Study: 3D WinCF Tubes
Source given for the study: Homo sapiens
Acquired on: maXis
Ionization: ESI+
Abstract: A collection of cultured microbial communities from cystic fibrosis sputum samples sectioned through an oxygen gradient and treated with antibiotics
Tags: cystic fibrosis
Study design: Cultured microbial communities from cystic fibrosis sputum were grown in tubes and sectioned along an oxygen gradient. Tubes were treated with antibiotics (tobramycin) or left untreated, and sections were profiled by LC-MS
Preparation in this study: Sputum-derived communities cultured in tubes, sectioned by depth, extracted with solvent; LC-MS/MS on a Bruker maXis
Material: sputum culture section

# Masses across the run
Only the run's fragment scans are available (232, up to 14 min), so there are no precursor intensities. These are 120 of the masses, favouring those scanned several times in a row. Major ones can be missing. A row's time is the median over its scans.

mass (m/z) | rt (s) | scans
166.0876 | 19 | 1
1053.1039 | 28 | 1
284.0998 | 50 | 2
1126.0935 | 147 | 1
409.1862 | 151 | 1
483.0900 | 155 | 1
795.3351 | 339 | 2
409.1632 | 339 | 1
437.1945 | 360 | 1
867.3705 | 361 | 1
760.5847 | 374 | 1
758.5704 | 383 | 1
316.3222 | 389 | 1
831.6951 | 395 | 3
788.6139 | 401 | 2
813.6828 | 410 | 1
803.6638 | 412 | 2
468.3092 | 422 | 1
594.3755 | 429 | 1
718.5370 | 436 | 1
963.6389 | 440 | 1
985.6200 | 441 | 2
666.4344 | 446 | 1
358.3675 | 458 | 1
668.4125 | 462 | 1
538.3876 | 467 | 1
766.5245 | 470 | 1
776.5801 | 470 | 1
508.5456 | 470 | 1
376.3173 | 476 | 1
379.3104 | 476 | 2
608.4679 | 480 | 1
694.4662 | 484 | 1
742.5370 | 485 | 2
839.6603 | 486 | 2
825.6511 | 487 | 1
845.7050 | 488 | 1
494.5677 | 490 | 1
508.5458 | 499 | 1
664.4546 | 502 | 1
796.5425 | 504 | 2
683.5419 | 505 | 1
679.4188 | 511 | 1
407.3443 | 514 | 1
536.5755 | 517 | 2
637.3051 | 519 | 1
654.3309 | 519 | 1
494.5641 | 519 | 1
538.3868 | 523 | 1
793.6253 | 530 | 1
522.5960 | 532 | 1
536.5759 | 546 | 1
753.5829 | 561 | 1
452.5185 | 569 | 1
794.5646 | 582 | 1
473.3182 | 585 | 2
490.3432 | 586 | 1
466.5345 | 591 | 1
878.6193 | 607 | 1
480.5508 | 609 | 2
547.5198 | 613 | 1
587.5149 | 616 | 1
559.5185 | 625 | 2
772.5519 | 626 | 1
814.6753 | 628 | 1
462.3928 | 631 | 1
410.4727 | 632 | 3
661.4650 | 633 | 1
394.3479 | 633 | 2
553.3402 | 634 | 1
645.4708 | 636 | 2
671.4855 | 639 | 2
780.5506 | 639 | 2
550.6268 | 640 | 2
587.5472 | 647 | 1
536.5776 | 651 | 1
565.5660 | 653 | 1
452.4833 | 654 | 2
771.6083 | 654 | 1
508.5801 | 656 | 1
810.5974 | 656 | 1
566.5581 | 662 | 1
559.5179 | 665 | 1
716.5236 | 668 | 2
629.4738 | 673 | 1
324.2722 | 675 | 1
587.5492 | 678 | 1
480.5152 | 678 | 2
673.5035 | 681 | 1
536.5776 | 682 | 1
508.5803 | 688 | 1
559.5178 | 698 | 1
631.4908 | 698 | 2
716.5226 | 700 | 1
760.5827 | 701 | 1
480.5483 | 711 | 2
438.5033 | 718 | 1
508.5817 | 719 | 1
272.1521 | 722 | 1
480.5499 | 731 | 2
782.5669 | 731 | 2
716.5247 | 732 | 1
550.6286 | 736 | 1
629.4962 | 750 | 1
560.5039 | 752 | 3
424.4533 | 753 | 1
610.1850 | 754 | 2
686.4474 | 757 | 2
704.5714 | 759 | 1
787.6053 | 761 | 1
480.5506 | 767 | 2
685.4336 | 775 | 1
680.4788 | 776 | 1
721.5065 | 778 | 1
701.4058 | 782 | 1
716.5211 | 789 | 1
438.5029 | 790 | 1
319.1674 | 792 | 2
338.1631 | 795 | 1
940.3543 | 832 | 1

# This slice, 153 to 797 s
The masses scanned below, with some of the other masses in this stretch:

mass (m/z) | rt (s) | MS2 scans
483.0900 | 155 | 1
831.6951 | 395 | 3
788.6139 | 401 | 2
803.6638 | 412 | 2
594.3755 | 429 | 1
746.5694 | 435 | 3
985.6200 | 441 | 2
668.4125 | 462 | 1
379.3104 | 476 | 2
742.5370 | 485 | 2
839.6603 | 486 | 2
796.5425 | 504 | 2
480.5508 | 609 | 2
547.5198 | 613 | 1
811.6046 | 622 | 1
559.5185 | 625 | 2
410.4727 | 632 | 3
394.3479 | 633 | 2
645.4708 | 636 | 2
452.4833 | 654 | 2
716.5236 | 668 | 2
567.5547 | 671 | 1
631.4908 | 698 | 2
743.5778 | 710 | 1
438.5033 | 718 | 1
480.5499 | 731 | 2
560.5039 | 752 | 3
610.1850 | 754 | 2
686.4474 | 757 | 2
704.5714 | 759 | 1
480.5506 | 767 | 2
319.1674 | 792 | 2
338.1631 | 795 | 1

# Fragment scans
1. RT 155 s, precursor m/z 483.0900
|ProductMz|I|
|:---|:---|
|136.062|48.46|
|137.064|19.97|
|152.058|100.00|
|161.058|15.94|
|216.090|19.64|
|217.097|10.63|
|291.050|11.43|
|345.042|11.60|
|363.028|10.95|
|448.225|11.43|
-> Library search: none. Formula: undetermined.

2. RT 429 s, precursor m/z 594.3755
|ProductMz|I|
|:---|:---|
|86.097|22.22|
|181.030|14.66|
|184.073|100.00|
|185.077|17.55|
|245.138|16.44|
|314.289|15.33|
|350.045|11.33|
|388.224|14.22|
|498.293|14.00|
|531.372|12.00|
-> Best ion formula, uncertain: C29H57NO9P+. (p = 0.54).
Assigned peaks:
  388.224 C19H35NO5P+
  245.138 C12H21O5+
  86.097 C5H12N+

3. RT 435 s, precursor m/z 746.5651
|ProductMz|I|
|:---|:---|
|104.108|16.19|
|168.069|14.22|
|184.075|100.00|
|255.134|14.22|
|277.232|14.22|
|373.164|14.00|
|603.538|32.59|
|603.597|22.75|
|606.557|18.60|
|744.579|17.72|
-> Best ion formula, uncertain: C41H81NO8P+. (p = 0.74).
Assigned peaks:
  606.557 C35H77NO4P+
  255.134 C10H24O5P+
  104.108 C5H14NO+

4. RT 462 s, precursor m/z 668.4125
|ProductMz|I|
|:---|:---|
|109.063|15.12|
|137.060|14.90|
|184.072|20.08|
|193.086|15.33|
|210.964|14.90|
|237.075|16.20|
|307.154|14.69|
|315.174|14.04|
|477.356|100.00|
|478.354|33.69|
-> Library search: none. Ranked ion formulas (unconfirmed): C32H63NO11P+ 0.15.

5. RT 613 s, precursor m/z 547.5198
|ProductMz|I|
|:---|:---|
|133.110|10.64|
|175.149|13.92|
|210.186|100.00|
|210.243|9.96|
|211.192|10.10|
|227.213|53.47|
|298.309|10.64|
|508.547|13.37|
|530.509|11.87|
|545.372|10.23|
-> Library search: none. Ranked ion formulas (unconfirmed): C35H67N2O2+ 0.36.

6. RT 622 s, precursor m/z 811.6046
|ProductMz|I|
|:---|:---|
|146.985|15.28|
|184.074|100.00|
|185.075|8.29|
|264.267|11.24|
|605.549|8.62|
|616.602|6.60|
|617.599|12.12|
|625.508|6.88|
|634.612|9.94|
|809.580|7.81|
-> A weak lead: PC 38:4, C46H84NO8P, [M+H]+. What was isolated is the M+1 isotope of that ion. (p = 0.62)

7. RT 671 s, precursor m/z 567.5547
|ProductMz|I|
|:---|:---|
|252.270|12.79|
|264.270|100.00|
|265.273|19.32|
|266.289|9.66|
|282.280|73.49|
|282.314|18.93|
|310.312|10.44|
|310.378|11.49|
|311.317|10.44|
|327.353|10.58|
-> A weak lead: Cer 36:1;O2, C36H71NO3, [M+H]+. What was isolated is the M+1 isotope of that ion. (p = 0.52)

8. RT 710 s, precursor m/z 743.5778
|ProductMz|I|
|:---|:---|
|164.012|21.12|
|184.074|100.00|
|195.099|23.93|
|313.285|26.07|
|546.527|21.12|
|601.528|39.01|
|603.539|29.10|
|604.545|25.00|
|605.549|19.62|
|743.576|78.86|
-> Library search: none. Formula: undetermined.

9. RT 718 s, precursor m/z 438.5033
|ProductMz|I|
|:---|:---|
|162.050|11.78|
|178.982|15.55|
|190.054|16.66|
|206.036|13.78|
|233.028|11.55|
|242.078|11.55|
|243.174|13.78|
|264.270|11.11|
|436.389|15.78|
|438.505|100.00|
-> Best ion formula, uncertain: C30H64N+. This scan alone may not settle the call.

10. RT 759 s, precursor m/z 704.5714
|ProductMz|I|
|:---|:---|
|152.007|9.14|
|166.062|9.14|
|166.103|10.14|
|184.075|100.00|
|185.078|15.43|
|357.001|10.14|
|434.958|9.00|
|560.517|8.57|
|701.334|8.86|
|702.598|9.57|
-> A weak lead: SM 33:2;O2, C38H75N2O6P, [M+NH4]+. (p = 0.57).
Assigned peaks:
  166.062 C5H13NO3P+

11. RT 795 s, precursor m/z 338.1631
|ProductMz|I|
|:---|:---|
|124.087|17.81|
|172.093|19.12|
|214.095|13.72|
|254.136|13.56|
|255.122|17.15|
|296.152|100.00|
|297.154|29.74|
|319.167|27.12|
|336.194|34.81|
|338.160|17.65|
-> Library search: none. Formula: undetermined. Neutral losses: C2H2O to 296.152.

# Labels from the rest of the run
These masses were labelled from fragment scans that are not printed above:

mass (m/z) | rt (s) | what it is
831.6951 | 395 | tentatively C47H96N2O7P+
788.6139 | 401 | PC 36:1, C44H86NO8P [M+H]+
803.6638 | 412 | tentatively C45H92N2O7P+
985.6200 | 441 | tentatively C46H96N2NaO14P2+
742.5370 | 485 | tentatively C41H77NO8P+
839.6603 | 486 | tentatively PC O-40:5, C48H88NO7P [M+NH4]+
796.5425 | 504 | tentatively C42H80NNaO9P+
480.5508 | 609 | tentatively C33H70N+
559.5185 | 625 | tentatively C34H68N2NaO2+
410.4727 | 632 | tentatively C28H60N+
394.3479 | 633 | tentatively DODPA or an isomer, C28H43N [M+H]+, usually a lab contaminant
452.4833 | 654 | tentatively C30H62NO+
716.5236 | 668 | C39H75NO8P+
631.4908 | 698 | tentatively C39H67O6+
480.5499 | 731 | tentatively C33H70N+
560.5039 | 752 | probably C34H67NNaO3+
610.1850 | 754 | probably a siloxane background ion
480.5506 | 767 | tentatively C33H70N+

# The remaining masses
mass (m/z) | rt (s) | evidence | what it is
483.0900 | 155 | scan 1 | no label
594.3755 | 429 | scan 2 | tentatively C29H57NO9P+
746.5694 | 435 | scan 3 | tentatively C41H81NO8P+
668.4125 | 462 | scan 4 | no label
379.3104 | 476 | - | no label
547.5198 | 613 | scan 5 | no label
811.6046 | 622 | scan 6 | perhaps an isotope peak of C46H85NO8P+
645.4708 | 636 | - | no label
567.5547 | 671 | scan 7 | perhaps an isotope peak of C36H72NO3+
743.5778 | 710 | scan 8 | no label
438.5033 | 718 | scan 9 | tentatively C30H64N+
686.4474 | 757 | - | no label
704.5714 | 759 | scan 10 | tentatively SM 33:2;O2, C38H75N2O6P [M+NH4]+
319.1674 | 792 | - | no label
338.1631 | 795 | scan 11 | no label